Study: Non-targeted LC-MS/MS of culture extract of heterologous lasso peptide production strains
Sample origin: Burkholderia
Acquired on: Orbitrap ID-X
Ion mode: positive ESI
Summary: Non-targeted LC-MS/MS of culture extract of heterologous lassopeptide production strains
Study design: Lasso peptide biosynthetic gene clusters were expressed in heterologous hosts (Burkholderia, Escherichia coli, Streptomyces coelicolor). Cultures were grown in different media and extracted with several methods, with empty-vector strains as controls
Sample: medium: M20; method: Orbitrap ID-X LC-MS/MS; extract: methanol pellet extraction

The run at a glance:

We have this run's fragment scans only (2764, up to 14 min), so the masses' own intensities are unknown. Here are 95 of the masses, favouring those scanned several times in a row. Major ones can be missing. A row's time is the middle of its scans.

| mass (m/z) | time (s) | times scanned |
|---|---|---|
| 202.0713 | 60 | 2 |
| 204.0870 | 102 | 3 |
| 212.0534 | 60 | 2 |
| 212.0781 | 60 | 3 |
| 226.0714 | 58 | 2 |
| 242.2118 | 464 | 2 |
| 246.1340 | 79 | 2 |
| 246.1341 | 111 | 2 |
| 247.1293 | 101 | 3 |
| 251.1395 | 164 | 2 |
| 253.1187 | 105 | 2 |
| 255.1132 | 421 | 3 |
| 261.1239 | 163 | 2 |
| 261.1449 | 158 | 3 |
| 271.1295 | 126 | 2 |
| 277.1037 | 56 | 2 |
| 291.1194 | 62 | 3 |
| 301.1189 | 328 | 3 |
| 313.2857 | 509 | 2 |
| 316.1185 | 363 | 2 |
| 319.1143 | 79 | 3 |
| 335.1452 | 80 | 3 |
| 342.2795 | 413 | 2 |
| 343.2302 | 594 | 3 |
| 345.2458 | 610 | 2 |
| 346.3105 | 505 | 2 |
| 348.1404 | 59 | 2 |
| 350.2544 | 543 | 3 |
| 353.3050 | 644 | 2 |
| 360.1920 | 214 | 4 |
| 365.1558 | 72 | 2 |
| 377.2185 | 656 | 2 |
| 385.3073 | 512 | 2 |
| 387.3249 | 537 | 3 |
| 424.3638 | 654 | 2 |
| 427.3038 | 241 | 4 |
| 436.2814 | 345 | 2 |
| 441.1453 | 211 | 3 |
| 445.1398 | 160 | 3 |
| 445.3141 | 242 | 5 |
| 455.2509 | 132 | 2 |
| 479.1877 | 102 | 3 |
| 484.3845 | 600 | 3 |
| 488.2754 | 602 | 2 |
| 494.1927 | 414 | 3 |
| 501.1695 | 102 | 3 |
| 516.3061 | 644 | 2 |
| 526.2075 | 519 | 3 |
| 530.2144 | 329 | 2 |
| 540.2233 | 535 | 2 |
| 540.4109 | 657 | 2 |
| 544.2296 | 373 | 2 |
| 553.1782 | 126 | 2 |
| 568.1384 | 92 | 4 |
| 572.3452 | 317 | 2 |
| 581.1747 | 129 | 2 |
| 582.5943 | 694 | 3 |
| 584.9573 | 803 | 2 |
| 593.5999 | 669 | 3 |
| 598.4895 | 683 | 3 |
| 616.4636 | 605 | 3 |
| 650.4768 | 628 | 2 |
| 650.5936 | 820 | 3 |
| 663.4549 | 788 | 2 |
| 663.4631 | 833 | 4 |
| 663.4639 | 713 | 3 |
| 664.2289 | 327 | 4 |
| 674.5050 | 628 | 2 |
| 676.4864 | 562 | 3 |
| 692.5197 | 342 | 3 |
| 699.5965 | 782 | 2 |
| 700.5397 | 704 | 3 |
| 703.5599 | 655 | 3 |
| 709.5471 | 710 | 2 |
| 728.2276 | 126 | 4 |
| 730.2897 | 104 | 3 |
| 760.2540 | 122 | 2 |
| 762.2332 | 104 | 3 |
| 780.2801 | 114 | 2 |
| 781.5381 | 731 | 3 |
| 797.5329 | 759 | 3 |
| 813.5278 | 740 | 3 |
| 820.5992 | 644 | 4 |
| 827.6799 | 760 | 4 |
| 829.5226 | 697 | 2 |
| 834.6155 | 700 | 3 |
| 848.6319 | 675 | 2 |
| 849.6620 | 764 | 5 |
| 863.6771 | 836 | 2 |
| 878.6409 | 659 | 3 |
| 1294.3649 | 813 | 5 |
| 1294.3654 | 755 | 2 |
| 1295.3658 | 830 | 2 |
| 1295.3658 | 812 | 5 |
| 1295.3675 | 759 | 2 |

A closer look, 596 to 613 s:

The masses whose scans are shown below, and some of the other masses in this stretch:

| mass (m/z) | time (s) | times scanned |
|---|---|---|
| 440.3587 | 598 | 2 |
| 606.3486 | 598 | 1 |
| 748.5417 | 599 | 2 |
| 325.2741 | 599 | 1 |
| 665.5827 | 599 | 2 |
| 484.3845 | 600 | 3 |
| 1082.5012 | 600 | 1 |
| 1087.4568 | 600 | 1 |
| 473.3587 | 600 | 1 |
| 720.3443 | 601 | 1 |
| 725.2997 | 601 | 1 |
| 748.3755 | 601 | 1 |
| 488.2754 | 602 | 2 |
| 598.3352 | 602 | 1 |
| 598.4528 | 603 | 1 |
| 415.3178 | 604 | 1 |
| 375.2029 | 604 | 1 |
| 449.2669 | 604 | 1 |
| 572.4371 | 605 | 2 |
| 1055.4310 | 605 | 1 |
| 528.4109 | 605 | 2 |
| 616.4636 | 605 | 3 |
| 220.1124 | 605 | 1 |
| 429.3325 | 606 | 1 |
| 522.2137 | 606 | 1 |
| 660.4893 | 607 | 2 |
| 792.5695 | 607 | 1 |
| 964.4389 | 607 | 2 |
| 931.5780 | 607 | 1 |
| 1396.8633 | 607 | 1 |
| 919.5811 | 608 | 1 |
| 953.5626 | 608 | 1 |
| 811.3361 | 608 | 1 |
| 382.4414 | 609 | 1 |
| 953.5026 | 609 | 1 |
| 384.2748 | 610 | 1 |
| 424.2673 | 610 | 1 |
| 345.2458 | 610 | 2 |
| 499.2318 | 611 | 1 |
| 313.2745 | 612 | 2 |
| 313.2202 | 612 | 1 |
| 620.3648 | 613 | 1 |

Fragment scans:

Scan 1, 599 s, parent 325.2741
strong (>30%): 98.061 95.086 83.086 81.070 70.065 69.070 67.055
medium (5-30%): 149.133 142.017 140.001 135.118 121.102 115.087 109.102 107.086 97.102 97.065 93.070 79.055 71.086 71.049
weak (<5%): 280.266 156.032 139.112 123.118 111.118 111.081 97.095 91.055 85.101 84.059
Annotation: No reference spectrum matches. No formula scored well. Fragments with one fitting formula: 109.102 C8H13+, 107.086 C8H11+, 98.061 C5H8NO+, 97.102 C7H13+, 97.065 C6H9O+, 95.086 C7H11+, 93.070 C7H9+, 83.086 C6H11+, 81.070 C6H9+, 79.055 C6H7+, 71.086 C5H11+, 71.049 C4H7O+, 70.065 C4H8N+, 69.070 C5H9+, 67.055 C5H7+.

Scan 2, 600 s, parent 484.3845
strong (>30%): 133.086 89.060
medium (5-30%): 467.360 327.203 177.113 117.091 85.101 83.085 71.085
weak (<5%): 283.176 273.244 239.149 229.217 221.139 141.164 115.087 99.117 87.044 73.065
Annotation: [M+NH4]+ of C24H50O8; a weak lead is CCCCCCCCCCOCCOCCOCCOCCOCCOCCOCCO or something close to it. Class: Organooxygen compounds.
Peaks: 327.203 = C14H31O8+ (loss of C10H23N); 177.113 = C8H17O4+; 133.086 = C6H13O3+; 117.091 = C6H13O2+; 89.060 = C4H9O2+; 87.044 = C4H7O2+; 85.101 = C6H13+; 83.085 = C6H11+; 71.085 = C5H11+

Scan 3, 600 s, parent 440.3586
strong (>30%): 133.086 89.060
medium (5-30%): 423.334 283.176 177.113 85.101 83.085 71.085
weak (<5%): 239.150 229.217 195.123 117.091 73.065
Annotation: [M+NH4]+ of C22H46O7; a weak lead is CCCCCCCCCCOCCOCCOCCOCCOCCOCCO or something close to it.
Peaks: 177.113 = C8H17O4+; 133.086 = C6H13O3+; 89.060 = C4H9O2+; 85.101 = C6H13+; 83.085 = C6H11+; 71.085 = C5H11+

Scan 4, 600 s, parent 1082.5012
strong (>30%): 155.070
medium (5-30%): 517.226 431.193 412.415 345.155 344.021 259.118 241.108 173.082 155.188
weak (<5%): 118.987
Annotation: Best ion formula, uncertain: C49H80NO25+.
Peaks: 517.226 = C24H37O12+; 431.193 = C23H29NO7+•; 412.415 = C26H54NO2+; 345.155 = C16H25O8+; 259.118 = C12H19O6+; 241.108 = C12H17O5+; 173.082 = C8H13O4+; 155.070 = C8H11O3+

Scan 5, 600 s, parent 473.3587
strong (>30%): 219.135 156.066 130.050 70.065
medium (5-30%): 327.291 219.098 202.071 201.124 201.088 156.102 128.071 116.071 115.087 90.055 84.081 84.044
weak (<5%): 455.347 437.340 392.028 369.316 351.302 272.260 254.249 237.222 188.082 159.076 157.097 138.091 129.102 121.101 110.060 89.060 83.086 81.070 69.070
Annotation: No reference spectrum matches. No formula scored well. Fragments with one fitting formula: 156.102 C8H14NO2+, 156.066 C7H10NO3+, 130.050 C5H8NO3+, 128.071 C6H10NO2+, 116.071 C5H10NO2+, 115.087 C5H11N2O+, 90.055 C3H8NO2+, 84.081 C5H10N+, 84.044 C4H6NO+, 70.065 C4H8N+.

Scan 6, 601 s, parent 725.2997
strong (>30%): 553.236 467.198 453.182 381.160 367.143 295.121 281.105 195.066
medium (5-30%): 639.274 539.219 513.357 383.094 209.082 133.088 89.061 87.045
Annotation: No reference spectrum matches. Ranked ion formulas (unconfirmed): C30H49N2O18+, score 0.11.

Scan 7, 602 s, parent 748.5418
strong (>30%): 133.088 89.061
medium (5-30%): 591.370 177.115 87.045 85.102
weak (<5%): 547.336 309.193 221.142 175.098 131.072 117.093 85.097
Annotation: Best ion formula, uncertain: C36H78NO14+.

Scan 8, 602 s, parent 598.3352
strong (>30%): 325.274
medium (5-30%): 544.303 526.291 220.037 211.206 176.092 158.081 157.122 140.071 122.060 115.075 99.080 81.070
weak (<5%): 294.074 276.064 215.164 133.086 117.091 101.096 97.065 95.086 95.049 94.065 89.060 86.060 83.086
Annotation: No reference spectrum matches. Ranked ion formulas (unconfirmed): C27H53NO11P+, score 0.61; C32H49NNaO8+, score 0.18. If right, neutral C27H52NO11P, [M+H]+. Under C27H53NO11P+: assigned product ions: 544.303 C27H47NO8P+, 526.291 C27H45NO7P+, 325.274 C20H37O3+, 294.074 C10H17NO7P+, 220.037 C7H11NO5P+, 211.206 C14H27O+, 176.092 C7H14NO4+, 158.081 C7H12NO3+, 157.122 C9H17O2+, 140.071 C7H10NO2+, 122.060 C7H8NO+, 115.075 C6H11O2+, 99.080 C6H11O+, 97.065 C6H9O+, 89.060 C4H9O2+, 81.070 C6H9+. Losses from the precursor: 3 H2O to 544.303.

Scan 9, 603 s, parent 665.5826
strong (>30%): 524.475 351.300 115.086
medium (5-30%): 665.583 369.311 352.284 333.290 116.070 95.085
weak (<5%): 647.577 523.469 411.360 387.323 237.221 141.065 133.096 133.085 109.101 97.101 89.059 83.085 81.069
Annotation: C40H77N2O5+; most likely C40H76N2O5 as [M+H]+. No structure assigned. Class: Carboxylic acids and derivatives.
Chance of each structure for C40H76N2O5 [M+H]+: CCCCCCCCCCCCCC(CC(=O)NC(CCCN)C(=O)O)OC(=O)CCCCCCCCCC1CC1CCCCCC (0.28); CCCCCCCCCC=CCCCCCCCC(=O)OC(CCCCCCCC)CCCCCCC(=O)NC(CCCN)C(=O)O (0.15); other (0.57)
Peaks: 665.583 = precursor; 387.323 = C21H43N2O4+; 369.311 = C21H41N2O3+; 352.284 = C21H38NO3+; 351.300 = C21H39N2O2+; 333.290 = C21H37N2O+; 116.070 = C5H10NO2+; 115.086 = C5H11N2O+; 95.085 = C7H11+; 81.069 = C6H9+

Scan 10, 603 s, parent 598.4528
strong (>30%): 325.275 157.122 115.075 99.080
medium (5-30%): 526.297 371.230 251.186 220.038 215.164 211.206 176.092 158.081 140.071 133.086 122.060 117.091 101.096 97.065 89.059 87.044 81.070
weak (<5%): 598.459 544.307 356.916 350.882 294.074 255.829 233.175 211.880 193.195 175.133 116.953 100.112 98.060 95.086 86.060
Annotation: Ion formula C30H64NO10+; adduct and structure open. Class: Organooxygen compounds. A better scan would help confirm this.
Peaks: 598.459 = precursor; 325.275 = C23H35N+•; 251.186 = C12H27O5+; 215.164 = C12H23O3+; 211.206 = C14H27O+; 176.092 = C7H14NO4+; 175.133 = C9H19O3+; 158.081 = C7H12NO3+; 157.122 = C9H17O2+; 133.086 = C6H13O3+; 117.091 = C6H13O2+; 115.075 = C6H11O2+; 101.096 = C6H13O+; 99.080 = C6H11O+; 97.065 = C6H9O+; 89.059 = C4H9O2+; 87.044 = C4H7O2+; 81.070 = C6H9+

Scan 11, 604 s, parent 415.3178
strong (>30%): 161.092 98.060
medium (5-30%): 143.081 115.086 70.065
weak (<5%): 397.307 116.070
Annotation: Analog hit: 3-hydroxyhexadecanoyl L-2-aminoadipic acid | CCCCCCCCCCCCCC(O)CC(=O)NC(CCCC(=O)O)C(=O)O | [M+H]+ | delta -0.9840 | +HN -O. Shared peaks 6, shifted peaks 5. Formula C22H42N2O5, [M+H]+. The link is tentative.
Peaks: 397.307 = C22H41N2O4+ (loss of H2O); 161.092 = C6H13N2O3+; 143.081 = C6H11N2O2+; 116.070 = C5H10NO2+; 115.086 = C5H11N2O+; 98.060 = C5H8NO+; 70.065 = C4H8N+

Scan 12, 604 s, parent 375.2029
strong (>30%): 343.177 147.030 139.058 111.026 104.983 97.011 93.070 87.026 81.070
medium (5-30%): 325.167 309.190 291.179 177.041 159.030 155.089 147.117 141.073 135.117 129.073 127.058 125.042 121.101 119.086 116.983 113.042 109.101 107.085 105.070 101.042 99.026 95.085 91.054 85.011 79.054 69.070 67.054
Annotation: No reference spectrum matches. Ranked ion formulas (unconfirmed): C19H35O3S2+, score 0.39. Fragments with one fitting formula: 147.117 C11H15+, 135.117 C10H15+, 121.101 C9H13+, 119.086 C9H11+, 109.101 C8H13+, 107.085 C8H11+, 105.070 C8H9+, 95.085 C7H11+, 93.070 C7H9+, 91.054 C7H7+, 81.070 C6H9+, 79.054 C6H7+, 69.070 C5H9+, 67.054 C5H7+.

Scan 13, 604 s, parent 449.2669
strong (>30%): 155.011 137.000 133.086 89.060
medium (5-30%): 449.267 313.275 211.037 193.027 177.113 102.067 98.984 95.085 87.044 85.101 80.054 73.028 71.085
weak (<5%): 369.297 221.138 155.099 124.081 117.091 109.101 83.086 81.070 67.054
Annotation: Best ion formula, uncertain: C22H42O7P+. Another ion of the same compound would help confirm this.
Peaks: 449.267 = precursor; 313.275 = C19H37O3+ (loss of C3H5O4P); 211.037 = C6H12O6P+; 193.027 = C6H10O5P+; 177.113 = C8H17O4+; 155.011 = C3H8O5P+; 137.000 = C3H6O4P+; 133.086 = C6H13O3+; 98.984 = H4O4P+; 95.085 = C7H11+; 89.060 = C4H9O2+; 87.044 = C4H7O2+; 85.101 = C6H13+; 81.070 = C6H9+; 73.028 = C3H5O2+; 71.085 = C5H11+

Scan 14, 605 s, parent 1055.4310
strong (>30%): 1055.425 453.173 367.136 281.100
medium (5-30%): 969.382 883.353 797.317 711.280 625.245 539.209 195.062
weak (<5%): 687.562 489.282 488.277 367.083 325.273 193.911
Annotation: Best ion formula, uncertain: C48H72NaO24+. Class: Carboxylic acids and derivatives.
Peaks: 1055.425 = precursor; 883.353 = C40H60NaO20+ (loss of C8H12O4); 797.317 = C36H54NaO18+; 711.280 = C32H48NaO16+; 625.245 = C28H42NaO14+; 453.173 = C20H30NaO10+; 367.136 = C16H24NaO8+; 325.273 = C20H37O3+; 281.100 = C12H18NaO6+; 195.062 = C8H12NaO4+

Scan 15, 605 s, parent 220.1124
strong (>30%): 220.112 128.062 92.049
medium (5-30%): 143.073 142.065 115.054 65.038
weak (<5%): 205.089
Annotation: Likely N-phenyl-2H-naphthalen-1-imine, C1=Cc2ccccc2C(=Nc2ccccc2)C1 (C16H13N, [M+H]+). Class: Naphthalenes.
Chance of each structure for C16H13N [M+H]+: N-phenyl-2H-naphthalen-1-imine, C1=Cc2ccccc2C(=Nc2ccccc2)C1 (0.70); N-phenyl-1H-naphthalen-2-imine, C1=Cc2ccccc2CC1=Nc1ccccc1 (0.06); other (0.24)
Peaks: 220.112 = precursor; 143.073 = C10H9N+•; 142.065 = C10H8N+ (loss of C6H6); 128.062 = C10H8+•; 115.054 = C9H7+ (loss of C7H7N); 92.049 = C6H6N+ (loss of C10H8); 65.038 = C5H5+ (loss of C11H9N)

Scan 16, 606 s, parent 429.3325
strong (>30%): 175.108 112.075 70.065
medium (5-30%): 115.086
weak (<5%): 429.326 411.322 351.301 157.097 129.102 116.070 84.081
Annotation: C23H45N2O5+; most likely C23H44N2O5 as [M+H]+. No structure assigned.
Chance of each structure for C23H44N2O5 [M+H]+: CCCCCCCCCCCCCC(O)CC(=O)NC(CCCNC(C)=O)C(=O)O (in silico) (0.10); CCCCCCCCCCCCCC(O)CC(=O)NCCCC(NC(C)=O)C(=O)O (in silico) (0.05); other (0.85)
Peaks: 175.108 = C7H15N2O3+; 157.097 = C7H13N2O2+; 115.086 = C5H11N2O+; 112.075 = C6H10NO+; 84.081 = C5H10N+; 70.065 = C4H8N+

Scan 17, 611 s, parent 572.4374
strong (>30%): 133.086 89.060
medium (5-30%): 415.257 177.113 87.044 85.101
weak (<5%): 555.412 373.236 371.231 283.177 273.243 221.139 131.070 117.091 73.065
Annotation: [M+NH4]+ of C28H58O10; a weak lead is CCCCCCCCCCOCCOCCOCCOCCOCCOCCOCCOCCOCCO or something close to it. Class: Organooxygen compounds.
Peaks: 177.113 = C8H17O4+; 133.086 = C6H13O3+; 89.060 = C4H9O2+; 87.044 = C4H7O2+; 85.101 = C6H13+

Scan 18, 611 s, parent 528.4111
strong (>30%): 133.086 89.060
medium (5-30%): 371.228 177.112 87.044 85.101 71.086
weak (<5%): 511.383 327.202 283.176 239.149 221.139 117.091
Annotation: [M+NH4]+ of C26H54O9; a weak lead is CCCCCCCCCCOCCOCCOCCOCCOCCOCCOCCOCCO or something close to it. Class: Organooxygen compounds.
Peaks: 371.228 = C16H35O9+ (loss of C10H23N); 327.202 = C14H31O8+; 283.176 = C12H27O7+; 177.112 = C8H17O4+; 133.086 = C6H13O3+; 89.060 = C4H9O2+; 87.044 = C4H7O2+; 85.101 = C6H13+; 71.086 = C5H11+

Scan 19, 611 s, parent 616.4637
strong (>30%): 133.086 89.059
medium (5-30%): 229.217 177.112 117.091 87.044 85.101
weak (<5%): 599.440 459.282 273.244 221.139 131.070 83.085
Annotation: [M+NH4]+ of C30H62O11; a weak lead is CCCCCCCCCCOCCOCCOCCOCCOCCOCCOCCOCCOCCOCCO or something close to it.
Peaks: 229.217 = C14H29O2+; 177.112 = C8H17O4+; 133.086 = C6H13O3+; 117.091 = C6H13O2+; 89.059 = C4H9O2+; 87.044 = C4H7O2+; 85.101 = C6H13+

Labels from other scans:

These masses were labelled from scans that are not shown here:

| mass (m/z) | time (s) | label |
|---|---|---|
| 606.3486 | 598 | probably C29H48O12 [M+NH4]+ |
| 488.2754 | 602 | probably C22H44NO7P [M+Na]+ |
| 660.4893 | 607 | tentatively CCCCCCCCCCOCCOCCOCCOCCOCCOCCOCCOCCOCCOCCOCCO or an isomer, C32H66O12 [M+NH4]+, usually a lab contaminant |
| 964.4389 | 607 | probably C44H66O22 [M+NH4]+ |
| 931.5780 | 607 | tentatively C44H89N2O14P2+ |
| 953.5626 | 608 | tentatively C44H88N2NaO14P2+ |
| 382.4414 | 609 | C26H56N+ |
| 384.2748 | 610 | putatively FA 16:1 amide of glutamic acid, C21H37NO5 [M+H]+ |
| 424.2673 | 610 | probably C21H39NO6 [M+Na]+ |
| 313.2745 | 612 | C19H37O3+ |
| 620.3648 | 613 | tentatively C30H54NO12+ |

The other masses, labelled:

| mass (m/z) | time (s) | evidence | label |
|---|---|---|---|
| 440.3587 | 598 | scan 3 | tentatively CCCCCCCCCCOCCOCCOCCOCCOCCOCCO or an isomer, C22H46O7 [M+NH4]+, usually a lab contaminant |
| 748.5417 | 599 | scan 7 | tentatively C36H78NO14+ |
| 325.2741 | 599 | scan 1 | no label |
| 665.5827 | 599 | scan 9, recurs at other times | probably C40H76N2O5 [M+H]+ (perhaps background, or a peak's tail) |
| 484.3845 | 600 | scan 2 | tentatively CCCCCCCCCCOCCOCCOCCOCCOCCOCCOCCO or an isomer, C24H50O8 [M+NH4]+, usually a lab contaminant |
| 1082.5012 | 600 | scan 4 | tentatively C49H80NO25+ |
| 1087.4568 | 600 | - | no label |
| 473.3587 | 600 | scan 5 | no label |
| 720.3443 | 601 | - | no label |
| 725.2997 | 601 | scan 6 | no label |
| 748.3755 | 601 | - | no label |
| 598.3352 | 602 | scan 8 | no label |
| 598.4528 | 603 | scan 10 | probably C30H64NO10+ |
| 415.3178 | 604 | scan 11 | probably C22H42N2O5 [M+H]+ |
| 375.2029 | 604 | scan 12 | no label |
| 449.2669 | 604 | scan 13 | tentatively C22H42O7P+ |
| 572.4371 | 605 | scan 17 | tentatively CCCCCCCCCCOCCOCCOCCOCCOCCOCCOCCOCCOCCO or an isomer, C28H58O10 [M+NH4]+, usually a lab contaminant |
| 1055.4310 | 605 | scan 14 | tentatively C48H72NaO24+ |
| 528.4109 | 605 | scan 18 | tentatively CCCCCCCCCCOCCOCCOCCOCCOCCOCCOCCOCCO or an isomer, C26H54O9 [M+NH4]+, usually a lab contaminant |
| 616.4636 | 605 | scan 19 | tentatively CCCCCCCCCCOCCOCCOCCOCCOCCOCCOCCOCCOCCOCCO or an isomer, C30H62O11 [M+NH4]+, usually a lab contaminant |
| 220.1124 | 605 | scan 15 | likely N-phenyl-2H-naphthalen-1-imine, C16H13N [M+H]+ |
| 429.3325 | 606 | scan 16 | probably C23H44N2O5 [M+H]+ |
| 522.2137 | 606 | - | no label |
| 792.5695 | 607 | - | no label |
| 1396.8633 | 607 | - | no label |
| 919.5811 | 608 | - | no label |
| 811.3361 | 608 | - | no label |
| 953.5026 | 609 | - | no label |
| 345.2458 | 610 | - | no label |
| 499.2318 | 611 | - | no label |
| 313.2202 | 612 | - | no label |